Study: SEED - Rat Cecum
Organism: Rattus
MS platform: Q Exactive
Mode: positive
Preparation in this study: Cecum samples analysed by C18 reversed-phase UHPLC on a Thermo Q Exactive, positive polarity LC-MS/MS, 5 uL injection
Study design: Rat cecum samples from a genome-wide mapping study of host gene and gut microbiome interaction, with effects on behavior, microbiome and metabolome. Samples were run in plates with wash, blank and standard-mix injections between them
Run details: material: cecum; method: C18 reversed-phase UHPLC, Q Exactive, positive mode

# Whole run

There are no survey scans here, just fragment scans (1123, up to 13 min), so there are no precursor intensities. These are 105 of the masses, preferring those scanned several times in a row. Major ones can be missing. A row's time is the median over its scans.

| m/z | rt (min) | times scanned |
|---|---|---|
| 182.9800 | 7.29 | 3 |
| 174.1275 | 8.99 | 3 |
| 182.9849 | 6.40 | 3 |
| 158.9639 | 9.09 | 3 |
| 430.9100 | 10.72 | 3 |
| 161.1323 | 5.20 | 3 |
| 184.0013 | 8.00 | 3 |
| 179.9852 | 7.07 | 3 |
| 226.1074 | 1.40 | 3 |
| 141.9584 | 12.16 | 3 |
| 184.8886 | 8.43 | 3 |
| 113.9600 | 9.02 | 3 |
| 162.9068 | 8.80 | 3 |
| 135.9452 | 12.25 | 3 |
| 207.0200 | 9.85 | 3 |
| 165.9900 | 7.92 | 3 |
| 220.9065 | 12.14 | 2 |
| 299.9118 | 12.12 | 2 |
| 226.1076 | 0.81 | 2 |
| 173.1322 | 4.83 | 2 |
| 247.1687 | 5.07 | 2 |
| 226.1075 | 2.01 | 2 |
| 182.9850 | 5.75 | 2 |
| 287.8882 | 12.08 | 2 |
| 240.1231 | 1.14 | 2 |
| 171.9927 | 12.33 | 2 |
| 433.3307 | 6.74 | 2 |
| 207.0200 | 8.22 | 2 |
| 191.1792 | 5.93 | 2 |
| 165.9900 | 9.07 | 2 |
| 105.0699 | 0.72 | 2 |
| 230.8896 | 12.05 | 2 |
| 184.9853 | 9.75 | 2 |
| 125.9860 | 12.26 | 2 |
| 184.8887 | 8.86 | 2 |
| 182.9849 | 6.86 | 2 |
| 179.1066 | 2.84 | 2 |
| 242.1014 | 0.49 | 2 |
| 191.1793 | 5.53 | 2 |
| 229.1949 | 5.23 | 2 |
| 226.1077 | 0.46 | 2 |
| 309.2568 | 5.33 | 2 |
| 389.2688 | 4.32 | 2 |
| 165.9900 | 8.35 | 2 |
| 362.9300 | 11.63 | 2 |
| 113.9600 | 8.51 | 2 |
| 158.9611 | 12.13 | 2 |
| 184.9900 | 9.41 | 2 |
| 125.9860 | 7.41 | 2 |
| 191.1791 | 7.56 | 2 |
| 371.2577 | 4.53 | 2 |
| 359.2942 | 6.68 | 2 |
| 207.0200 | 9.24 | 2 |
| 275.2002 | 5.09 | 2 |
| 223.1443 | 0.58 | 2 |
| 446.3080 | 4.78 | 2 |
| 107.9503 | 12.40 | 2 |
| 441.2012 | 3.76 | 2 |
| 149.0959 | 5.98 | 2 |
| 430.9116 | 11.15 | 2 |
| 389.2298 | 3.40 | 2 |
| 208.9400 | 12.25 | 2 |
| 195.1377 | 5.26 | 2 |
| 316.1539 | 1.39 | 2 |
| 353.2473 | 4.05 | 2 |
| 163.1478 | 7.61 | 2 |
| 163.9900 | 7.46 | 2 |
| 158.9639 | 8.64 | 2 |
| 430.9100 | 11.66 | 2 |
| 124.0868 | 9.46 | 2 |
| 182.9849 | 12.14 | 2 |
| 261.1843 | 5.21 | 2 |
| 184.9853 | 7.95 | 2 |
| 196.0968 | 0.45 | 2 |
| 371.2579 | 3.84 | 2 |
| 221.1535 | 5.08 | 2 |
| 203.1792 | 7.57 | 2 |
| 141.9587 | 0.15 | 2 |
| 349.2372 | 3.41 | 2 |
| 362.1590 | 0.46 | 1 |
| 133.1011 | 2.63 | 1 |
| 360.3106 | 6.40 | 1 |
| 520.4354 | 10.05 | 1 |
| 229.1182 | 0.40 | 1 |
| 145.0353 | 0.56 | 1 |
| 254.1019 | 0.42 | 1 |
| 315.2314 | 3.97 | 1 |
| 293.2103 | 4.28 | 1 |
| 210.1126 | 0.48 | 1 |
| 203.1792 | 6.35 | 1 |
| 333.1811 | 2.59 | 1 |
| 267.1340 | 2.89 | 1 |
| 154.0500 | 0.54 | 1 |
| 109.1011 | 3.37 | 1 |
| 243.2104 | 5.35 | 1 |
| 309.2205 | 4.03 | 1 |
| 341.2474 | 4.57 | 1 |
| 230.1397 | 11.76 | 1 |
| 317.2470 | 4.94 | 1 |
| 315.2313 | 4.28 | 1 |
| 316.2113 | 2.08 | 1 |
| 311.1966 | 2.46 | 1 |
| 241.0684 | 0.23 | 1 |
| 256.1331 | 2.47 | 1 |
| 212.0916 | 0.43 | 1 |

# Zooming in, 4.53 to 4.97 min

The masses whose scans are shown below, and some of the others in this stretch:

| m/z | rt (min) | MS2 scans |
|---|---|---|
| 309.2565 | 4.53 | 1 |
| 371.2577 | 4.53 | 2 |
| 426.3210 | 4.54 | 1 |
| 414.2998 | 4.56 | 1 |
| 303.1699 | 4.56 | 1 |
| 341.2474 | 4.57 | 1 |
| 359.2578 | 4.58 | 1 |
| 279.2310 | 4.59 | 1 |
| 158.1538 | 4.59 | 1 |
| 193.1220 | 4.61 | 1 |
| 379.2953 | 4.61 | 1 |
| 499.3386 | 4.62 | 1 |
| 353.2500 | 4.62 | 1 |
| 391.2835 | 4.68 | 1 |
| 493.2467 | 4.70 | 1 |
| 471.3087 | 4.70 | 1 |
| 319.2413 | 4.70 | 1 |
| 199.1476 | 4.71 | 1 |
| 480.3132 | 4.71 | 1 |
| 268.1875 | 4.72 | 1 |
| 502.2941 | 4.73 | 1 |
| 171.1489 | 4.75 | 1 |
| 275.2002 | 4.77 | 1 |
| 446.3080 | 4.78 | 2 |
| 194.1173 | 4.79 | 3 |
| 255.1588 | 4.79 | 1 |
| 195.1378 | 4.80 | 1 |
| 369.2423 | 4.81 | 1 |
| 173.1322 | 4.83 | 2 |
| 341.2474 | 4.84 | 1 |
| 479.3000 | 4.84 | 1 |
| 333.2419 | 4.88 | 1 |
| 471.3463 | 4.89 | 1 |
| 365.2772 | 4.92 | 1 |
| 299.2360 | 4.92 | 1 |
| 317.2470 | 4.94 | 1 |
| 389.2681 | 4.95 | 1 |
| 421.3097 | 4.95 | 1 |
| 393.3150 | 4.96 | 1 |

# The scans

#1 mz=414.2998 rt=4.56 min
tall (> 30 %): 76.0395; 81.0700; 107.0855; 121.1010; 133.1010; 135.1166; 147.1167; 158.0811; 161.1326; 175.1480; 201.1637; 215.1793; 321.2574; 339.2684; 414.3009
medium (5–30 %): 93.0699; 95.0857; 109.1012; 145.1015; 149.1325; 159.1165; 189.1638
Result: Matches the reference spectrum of Glycoursodeoxycholic acid. Formula C26H43NO5, ion [M+H-2H2O]+, structure CC(CCC(=O)NCC(=O)O)C1CCC2C3C(O)CC4CC(O)CCC4(C)C3CCC12C. Belongs to Steroids and steroid derivatives.
Annotated peaks:
m/z 414.3009 C26H40NO3+ precursor
m/z 339.2684 C24H35O+ loss of C2H5NO2
m/z 321.2574 C24H33+ loss of C2H7NO3
m/z 215.1793 C16H23+ loss of C10H17NO3
m/z 201.1637 C15H21+
m/z 189.1638 C14H21+
m/z 175.1480 C13H19+
m/z 161.1326 C12H17+
m/z 159.1165 C12H15+
m/z 158.0811 C7H12NO3+ (*C(C)CCC(=O)NCC(=O)O)
m/z 149.1325 C11H17+
m/z 147.1167 C11H15+
m/z 145.1015 C11H13+
m/z 135.1166 C10H15+
m/z 133.1010 C10H13+
m/z 121.1010 C9H13+
m/z 109.1012 C8H13+
m/z 107.0855 C8H11+
m/z 95.0857 C7H11+
m/z 93.0699 C7H9+
m/z 81.0700 C6H9+
m/z 76.0395 C2H6NO2+

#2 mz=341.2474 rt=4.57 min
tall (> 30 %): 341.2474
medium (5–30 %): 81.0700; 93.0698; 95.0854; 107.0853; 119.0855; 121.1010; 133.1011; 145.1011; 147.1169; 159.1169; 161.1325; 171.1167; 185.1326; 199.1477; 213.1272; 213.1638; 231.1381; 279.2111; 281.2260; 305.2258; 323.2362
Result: Composition C23H33O2+; not identified further. Estimated probability 1.00. Likely class: Steroids and steroid derivatives.
Annotated peaks:
m/z 341.2474 C23H33O2+ precursor
m/z 323.2362 C23H31O+ loss of H2O
m/z 305.2258 C23H29+ loss of 2 H2O
m/z 281.2260 C21H29+ loss of C2H4O2
m/z 279.2111 C21H27+ loss of C2H6O2
m/z 231.1381 C15H19O2+ loss of C8H14
m/z 213.1638 C16H21+ loss of C7H12O2
m/z 213.1272 C15H17O+ loss of C8H16O
m/z 199.1477 C15H19+ loss of C8H14O2
m/z 185.1326 C14H17+ loss of C9H16O2
m/z 171.1167 C13H15+ loss of C10H18O2
m/z 161.1325 C12H17+ loss of C11H16O2
m/z 159.1169 C12H15+ loss of C11H18O2
m/z 147.1169 C11H15+ loss of C12H18O2
m/z 145.1011 C11H13+ loss of C12H20O2
m/z 133.1011 C10H13+
m/z 121.1010 C9H13+
m/z 119.0855 C9H11+
m/z 107.0853 C8H11+
m/z 95.0854 C7H11+
m/z 93.0698 C7H9+
m/z 81.0700 C6H9+

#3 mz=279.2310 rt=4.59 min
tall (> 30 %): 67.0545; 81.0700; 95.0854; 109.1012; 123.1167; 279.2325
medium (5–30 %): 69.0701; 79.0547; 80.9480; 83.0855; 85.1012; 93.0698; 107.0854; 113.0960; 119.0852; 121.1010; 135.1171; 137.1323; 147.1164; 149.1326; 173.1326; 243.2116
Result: Composition C18H31O2+; not identified further. Estimated probability 1.00. Likely class: Fatty Acyls.
Annotated peaks:
m/z 279.2325 C18H31O2+ precursor
m/z 243.2116 C18H27+ loss of 2 H2O
m/z 149.1326 C11H17+ loss of C7H14O2
m/z 147.1164 C11H15+ loss of C7H16O2
m/z 137.1323 C10H17+ loss of C8H14O2
m/z 135.1171 C10H15+ loss of C8H16O2
m/z 123.1167 C9H15+ loss of C9H16O2
m/z 121.1010 C9H13+ loss of C9H18O2
m/z 119.0852 C9H11+ loss of C9H20O2
m/z 113.0960 C7H13O+ loss of C11H18O
m/z 109.1012 C8H13+ loss of C10H18O2
m/z 107.0854 C8H11+ loss of C10H20O2
m/z 95.0854 C7H11+ loss of C11H20O2
m/z 93.0698 C7H9+ loss of C11H22O2
m/z 85.1012 C6H13+ loss of C12H18O2
m/z 83.0855 C6H11+ loss of C12H20O2
m/z 81.0700 C6H9+ loss of C12H22O2
m/z 79.0547 C6H7+
m/z 69.0701 C5H9+
m/z 67.0545 C5H7+

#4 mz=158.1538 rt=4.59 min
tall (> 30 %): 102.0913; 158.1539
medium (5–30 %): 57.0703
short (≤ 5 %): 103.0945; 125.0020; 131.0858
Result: Likely formula C9H19NO ([M+H]+, ion C9H20NO+). Estimated probability 0.98.
Annotated peaks:
m/z 158.1539 C9H20NO+ precursor
m/z 102.0913 C5H12NO+ loss of C4H8
m/z 57.0703 C4H9+ loss of C5H11NO

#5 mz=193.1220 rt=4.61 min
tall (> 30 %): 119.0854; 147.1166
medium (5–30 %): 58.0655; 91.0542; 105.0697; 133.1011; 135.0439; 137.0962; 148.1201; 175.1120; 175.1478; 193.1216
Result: Likely formula C12H16O2 ([M+H]+, ion C12H17O2+). Estimated probability 0.90.
Annotated peaks:
m/z 193.1216 C12H17O2+ precursor
m/z 175.1120 C12H15O+ loss of H2O
m/z 147.1166 C11H15+ loss of CH2O2
m/z 137.0962 C9H13O+ loss of C3H4O
m/z 135.0439 C8H7O2+ loss of C4H10
m/z 133.1011 C10H13+ loss of C2H4O2
m/z 119.0854 C9H11+ loss of C3H6O2
m/z 105.0697 C8H9+ loss of C4H8O2
m/z 91.0542 C7H7+ loss of C5H10O2

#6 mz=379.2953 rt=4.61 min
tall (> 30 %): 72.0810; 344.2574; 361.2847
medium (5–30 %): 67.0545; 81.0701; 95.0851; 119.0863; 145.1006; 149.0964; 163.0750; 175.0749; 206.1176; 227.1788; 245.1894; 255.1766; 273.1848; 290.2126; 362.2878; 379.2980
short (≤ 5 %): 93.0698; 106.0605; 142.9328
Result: Likely formula C22H38N2O3 ([M+H]+, ion C22H39N2O3+). Estimated probability 0.88.
Annotated peaks:
m/z 379.2980 C22H39N2O3+ precursor
m/z 361.2847 C22H37N2O2+ loss of H2O
m/z 344.2574 C22H34NO2+ loss of H2O + NH3
m/z 290.2126 C18H28NO2+ loss of C4H11NO
m/z 245.1894 C17H25O+ loss of C5H14N2O2
m/z 206.1176 C12H16NO2+ loss of C10H23NO
m/z 175.0749 C11H11O2+
m/z 163.0750 C10H11O2+
m/z 149.0964 C10H13O+
m/z 145.1006 C11H13+
m/z 119.0863 C9H11+
m/z 95.0851 C7H11+
m/z 93.0698 C7H9+
m/z 81.0701 C6H9+
m/z 72.0810 C4H10N+
m/z 67.0545 C5H7+

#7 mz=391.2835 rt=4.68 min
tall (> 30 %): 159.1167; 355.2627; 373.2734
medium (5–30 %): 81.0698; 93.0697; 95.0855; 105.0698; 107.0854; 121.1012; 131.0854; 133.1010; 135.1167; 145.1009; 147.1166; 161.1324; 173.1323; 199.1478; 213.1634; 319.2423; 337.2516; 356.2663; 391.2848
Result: Likely formula C24H38O4 ([M+H]+, ion C24H39O4+). Estimated probability 0.81. Likely class: Steroids and steroid derivatives.
Annotated peaks:
m/z 391.2848 C24H39O4+ precursor
m/z 373.2734 C24H37O3+ loss of H2O
m/z 355.2627 C24H35O2+ loss of 2 H2O
m/z 337.2516 C24H33O+ loss of 3 H2O
m/z 319.2423 C24H31+
m/z 213.1634 C16H21+ loss of C8H18O4
m/z 199.1478 C15H19+ loss of C9H20O4
m/z 173.1323 C13H17+
m/z 161.1324 C12H17+
m/z 159.1167 C12H15+
m/z 147.1166 C11H15+
m/z 145.1009 C11H13+
m/z 135.1167 C10H15+
m/z 133.1010 C10H13+
m/z 131.0854 C10H11+
m/z 121.1012 C9H13+
m/z 107.0854 C8H11+
m/z 105.0698 C8H9+
m/z 95.0855 C7H11+
m/z 93.0697 C7H9+
m/z 81.0698 C6H9+
Candidates for C24H38O4 [M+H]+, with the chance of each:
9% CC(CCC(=O)O)C1CCC2C3CC(=O)C4CC(O)CCC4(C)C3CCC12C
5% 3beta,7beta-Dihydroxychol-5-en-24-oic Acid, CC(CCC(=O)O)C1CCC2C3C(O)C=C4CC(O)CCC4(C)C3CCC12C
86% not listed

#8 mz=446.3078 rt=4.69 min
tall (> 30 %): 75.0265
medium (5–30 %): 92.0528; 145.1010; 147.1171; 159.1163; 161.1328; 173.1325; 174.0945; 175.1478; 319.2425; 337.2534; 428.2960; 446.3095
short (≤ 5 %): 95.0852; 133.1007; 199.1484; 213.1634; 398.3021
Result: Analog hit: Met-bMCA | CSCCC(NC(=O)CCC(C)C1CCC2C3C(O)C(O)C4CC(O)CCC4(C)C3CCC12C)C(=O)O | [M+H-2H2O]+ | delta -58.0055 | -C2H2O2. That gives C27H44NO2S+. The link is tentative.
Annotated peaks:
m/z 446.3095 C27H44NO2S+ precursor
m/z 428.2960 C27H42NOS+ loss of H2O
m/z 337.2534 C24H33O+
m/z 319.2425 C24H31+
m/z 213.1634 C16H21+
m/z 199.1484 C15H19+
m/z 175.1478 C13H19+
m/z 174.0945 C8H16NOS+
m/z 173.1325 C13H17+
m/z 161.1328 C12H17+
m/z 159.1163 C12H15+
m/z 147.1171 C11H15+
m/z 145.1010 C11H13+
m/z 133.1007 C10H13+
m/z 95.0852 C7H11+
m/z 92.0528 C3H10NS+
m/z 75.0265 C3H7S+

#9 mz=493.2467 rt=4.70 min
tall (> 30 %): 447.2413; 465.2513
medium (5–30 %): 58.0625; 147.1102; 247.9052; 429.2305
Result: Mass differences fit CO to 465.2513, CH2O2 to 447.2413, CH2O2 + H2O to 429.2305. Ranked ion formulas (unconfirmed): C32H33N2O3+, score 0.26. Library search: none.

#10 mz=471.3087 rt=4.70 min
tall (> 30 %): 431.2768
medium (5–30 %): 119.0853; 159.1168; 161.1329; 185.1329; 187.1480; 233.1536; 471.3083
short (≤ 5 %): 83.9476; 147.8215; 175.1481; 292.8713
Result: Tentative composition C27H44NaO5+. Estimated probability 0.61.
Annotated peaks:
m/z 471.3083 C27H44NaO5+ precursor
m/z 233.1536 C15H21O2+
m/z 187.1480 C14H19+
m/z 185.1329 C14H17+
m/z 175.1481 C13H19+
m/z 161.1329 C12H17+
m/z 159.1168 C12H15+
m/z 119.0853 C9H11+
Candidates for C27H44O5 [M+Na]+, with the chance of each:
6% C=CCC1C(O)C2C(CC(O)C3(C)C(C(C)CCC(=O)O)CCC23)C2(C)CCC(O)CC12
5% C=CCOC(=O)CCC(C)C1CCC2C3C(O)CC4CC(O)CCC4(C)C3CC(O)C12C
89% not listed

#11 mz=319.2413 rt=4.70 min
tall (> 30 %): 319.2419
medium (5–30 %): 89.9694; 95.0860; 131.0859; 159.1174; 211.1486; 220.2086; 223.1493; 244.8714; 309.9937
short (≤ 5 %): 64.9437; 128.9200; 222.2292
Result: Tentative composition C24H31+. This scan alone may not settle the call.

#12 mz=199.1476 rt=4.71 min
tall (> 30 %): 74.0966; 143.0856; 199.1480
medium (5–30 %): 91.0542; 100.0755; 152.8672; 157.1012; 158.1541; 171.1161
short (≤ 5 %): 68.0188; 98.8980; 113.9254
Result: Tentative composition C15H19+. Possibly formed in the source.

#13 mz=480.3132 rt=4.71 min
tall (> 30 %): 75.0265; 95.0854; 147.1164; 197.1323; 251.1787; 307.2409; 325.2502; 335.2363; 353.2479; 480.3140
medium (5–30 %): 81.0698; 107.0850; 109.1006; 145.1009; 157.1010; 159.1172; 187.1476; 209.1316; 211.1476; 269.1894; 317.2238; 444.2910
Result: Likely formula C27H45NO4S ([M+H]+, ion C27H46NO4S+). Estimated probability 0.94. Likely class: Steroids and steroid derivatives.
Annotated peaks:
m/z 480.3140 C27H46NO4S+ precursor
m/z 444.2910 C27H42NO2S+ loss of 2 H2O
m/z 353.2479 C24H33O2+
m/z 335.2363 C24H31O+
m/z 269.1894 C19H25O+
m/z 251.1787 C19H23+
m/z 211.1476 C16H19+
m/z 209.1316 C16H17+
m/z 197.1323 C15H17+
m/z 187.1476 C14H19+
m/z 159.1172 C12H15+
m/z 157.1010 C12H13+
m/z 147.1164 C11H15+
m/z 145.1009 C11H13+
m/z 109.1006 C8H13+
m/z 107.0850 C8H11+
m/z 95.0854 C7H11+
m/z 81.0698 C6H9+
m/z 75.0265 C3H7S+
Candidates for C27H45NO4S [M+H]+, with the chance of each:
11% CSCCNC(=O)C=CC(C)C1CCC2C3C(O)C(O)C4CC(O)CCC4(C)C3CCC12C (in silico)
4% CSCCNC(=O)CC=C(C)C1CCC2C3C(O)CC4CC(O)CCC4(C)C3CC(O)C12C (in silico)
85% not listed

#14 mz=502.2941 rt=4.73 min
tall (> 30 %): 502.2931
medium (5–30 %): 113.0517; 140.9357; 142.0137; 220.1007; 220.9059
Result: Elutes with scan 13, and together they fit one molecule, C27H45NO4S, as [M+H]+ there and [M+Na]+ here. That would make the ion C27H45NNaO4S+.

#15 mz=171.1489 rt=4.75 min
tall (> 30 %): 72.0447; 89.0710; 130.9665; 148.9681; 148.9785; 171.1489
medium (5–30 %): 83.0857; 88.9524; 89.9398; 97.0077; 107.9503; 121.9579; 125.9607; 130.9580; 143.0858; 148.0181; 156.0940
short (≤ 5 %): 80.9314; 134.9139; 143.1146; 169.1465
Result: Likely formula C9H18N2O ([M+H]+, ion C9H19N2O+).

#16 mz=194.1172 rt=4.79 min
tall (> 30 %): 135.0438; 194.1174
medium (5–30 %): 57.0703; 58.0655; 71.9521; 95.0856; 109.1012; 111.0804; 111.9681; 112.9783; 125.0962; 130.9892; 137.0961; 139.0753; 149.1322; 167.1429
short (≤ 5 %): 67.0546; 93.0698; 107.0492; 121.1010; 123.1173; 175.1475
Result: Likely formula C11H16NO2 ([M]+, ion C11H16NO2+). Estimated probability 0.81.
Annotated peaks:
m/z 194.1174 C11H16NO2+ precursor
m/z 139.0753 C8H11O2+ loss of C3H5N
m/z 137.0961 C9H13O+ loss of C2H3NO
m/z 135.0438 C8H7O2+ loss of C3H9N
m/z 125.0962 C8H13O+ loss of C3H3NO
m/z 123.1173 C9H15+ loss of C2HNO2
m/z 121.1010 C9H13+ loss of C2H3NO2
m/z 111.0804 C7H11O+ loss of C4H5NO
m/z 109.1012 C8H13+ loss of C3H3NO2
m/z 95.0856 C7H11+ loss of C4H5NO2
m/z 93.0698 C7H9+ loss of C4H7NO2
m/z 67.0546 C5H7+ loss of C6H9NO2
m/z 58.0655 C3H8N+ loss of C8H8O2
m/z 57.0703 C4H9+ loss of C7H7NO2
Candidates for C11H16NO2 [M]+, with the chance of each:
46% (4-carboxyphenyl)methyl-trimethylazanium, C[N+](C)(C)Cc1ccc(C(=O)O)cc1
54% not listed

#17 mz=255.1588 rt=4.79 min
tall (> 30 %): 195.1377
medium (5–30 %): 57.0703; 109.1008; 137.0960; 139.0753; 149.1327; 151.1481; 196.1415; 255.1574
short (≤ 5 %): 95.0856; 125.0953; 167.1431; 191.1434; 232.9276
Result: Likely formula C14H22O4 ([M+H]+, ion C14H23O4+). Estimated probability 0.89.
Annotated peaks:
m/z 255.1574 C14H23O4+ precursor
m/z 195.1377 C12H19O2+ loss of C2H4O2
m/z 167.1431 C11H19O+ loss of C3H4O3
m/z 151.1481 C11H19+ loss of C3H4O4
m/z 149.1327 C11H17+ loss of C3H6O4
m/z 139.0753 C8H11O2+ loss of C6H12O2
m/z 137.0960 C9H13O+ loss of C5H10O3
m/z 125.0953 C8H13O+ loss of C6H10O3
m/z 109.1008 C8H13+ loss of C6H10O4
m/z 57.0703 C4H9+ loss of C10H14O4

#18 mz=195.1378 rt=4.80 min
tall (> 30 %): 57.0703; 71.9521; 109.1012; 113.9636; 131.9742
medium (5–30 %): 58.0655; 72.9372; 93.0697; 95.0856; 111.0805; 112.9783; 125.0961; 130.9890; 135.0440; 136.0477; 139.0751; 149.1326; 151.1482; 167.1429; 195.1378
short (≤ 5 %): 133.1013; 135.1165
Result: Likely formula C12H18O2 ([M+H]+, ion C12H19O2+).

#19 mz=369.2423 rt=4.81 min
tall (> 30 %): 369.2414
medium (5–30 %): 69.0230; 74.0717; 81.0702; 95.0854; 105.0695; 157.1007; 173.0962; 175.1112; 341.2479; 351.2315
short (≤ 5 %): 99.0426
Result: Composition C24H33O3+; not identified further. Estimated probability 0.99. Likely class: Steroids and steroid derivatives.
Annotated peaks:
m/z 369.2414 C24H33O3+ precursor
m/z 351.2315 C24H31O2+ loss of H2O
m/z 341.2479 C23H33O2+ loss of CO
m/z 175.1112 C12H15O+ loss of C12H18O2
m/z 173.0962 C12H13O+ loss of C12H20O2
m/z 157.1007 C12H13+
m/z 105.0695 C8H9+
m/z 95.0854 C7H11+
m/z 81.0702 C6H9+

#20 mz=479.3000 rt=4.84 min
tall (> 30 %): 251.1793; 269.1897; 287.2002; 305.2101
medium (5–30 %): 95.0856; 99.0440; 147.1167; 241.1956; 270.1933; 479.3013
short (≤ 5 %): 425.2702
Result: Likely formula C27H42O7 ([M+H]+, ion C27H43O7+). Estimated probability 0.98. Likely class: Steroids and steroid derivatives.
Annotated peaks:
m/z 479.3013 C27H43O7+ precursor
m/z 425.2702 C27H37O4+ loss of 3 H2O
m/z 305.2101 C19H29O3+ loss of C8H14O4
m/z 287.2002 C19H27O2+ loss of C8H16O5
m/z 269.1897 C19H25O+
m/z 251.1793 C19H23+
m/z 241.1956 C18H25+
m/z 147.1167 C11H15+
m/z 99.0440 C5H7O2+
m/z 95.0856 C7H11+

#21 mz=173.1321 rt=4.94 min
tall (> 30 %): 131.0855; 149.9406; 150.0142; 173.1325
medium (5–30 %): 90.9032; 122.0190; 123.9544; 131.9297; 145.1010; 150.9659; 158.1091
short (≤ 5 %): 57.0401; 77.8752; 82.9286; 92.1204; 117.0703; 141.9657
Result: Composition C13H17+; not identified further. This scan alone may not settle the call.

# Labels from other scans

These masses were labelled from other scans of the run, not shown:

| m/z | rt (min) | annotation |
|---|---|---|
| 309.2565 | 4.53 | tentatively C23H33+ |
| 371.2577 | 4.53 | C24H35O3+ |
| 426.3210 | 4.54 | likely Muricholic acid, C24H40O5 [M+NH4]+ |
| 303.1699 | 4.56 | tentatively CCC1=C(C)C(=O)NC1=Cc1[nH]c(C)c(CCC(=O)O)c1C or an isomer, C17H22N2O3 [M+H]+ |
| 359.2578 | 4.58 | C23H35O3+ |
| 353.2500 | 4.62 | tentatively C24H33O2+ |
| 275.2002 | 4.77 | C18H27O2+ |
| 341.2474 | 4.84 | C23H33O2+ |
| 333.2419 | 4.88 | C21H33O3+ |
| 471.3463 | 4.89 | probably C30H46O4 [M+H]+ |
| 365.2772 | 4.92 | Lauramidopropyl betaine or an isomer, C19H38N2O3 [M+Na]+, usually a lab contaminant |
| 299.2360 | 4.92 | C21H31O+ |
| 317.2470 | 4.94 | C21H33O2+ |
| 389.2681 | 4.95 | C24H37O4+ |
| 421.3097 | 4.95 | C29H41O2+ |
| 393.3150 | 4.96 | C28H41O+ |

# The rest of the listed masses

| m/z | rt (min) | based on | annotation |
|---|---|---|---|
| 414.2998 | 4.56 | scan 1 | putatively Glycoursodeoxycholic acid, C26H43NO5 [M+H-2H2O]+ |
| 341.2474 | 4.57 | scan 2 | C23H33O2+ |
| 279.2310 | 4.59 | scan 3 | C18H31O2+ |
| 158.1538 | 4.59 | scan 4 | probably C9H19NO [M+H]+ |
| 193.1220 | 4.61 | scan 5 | probably C12H16O2 [M+H]+ |
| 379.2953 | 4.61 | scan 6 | probably C22H38N2O3 [M+H]+ |
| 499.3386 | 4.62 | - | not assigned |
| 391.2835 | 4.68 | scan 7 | probably C24H38O4 [M+H]+ |
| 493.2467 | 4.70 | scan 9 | not assigned |
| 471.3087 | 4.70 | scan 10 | tentatively C27H44NaO5+ |
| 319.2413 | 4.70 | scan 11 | tentatively C24H31+ |
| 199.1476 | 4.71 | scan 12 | tentatively C15H19+ |
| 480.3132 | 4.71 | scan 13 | probably C27H45NO4S [M+H]+ |
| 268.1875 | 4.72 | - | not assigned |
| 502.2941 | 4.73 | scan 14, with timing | probably [M+Na]+ of the molecule that gives 480.3132 (C27H45NO4S) |
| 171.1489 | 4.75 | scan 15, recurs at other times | probably C9H18N2O [M+H]+ (perhaps background, or a peak's tail) |
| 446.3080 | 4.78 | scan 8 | C27H44NO2S+ |
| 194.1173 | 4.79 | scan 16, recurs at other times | probably C11H16NO2 [M]+ (perhaps background, or a peak's tail) |
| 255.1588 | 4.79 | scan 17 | probably C14H22O4 [M+H]+ |
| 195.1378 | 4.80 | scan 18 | probably C12H18O2 [M+H]+ |
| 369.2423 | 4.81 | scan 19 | C24H33O3+ |
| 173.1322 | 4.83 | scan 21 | probably C13H17+ |
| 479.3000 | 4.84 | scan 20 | probably C27H42O7 [M+H]+ |

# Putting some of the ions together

- At 4.71 min, 2 masses probably come from one molecule, C27H45NO4S: 480.3132 [M+H]+ and 502.2941 [M+Na]+.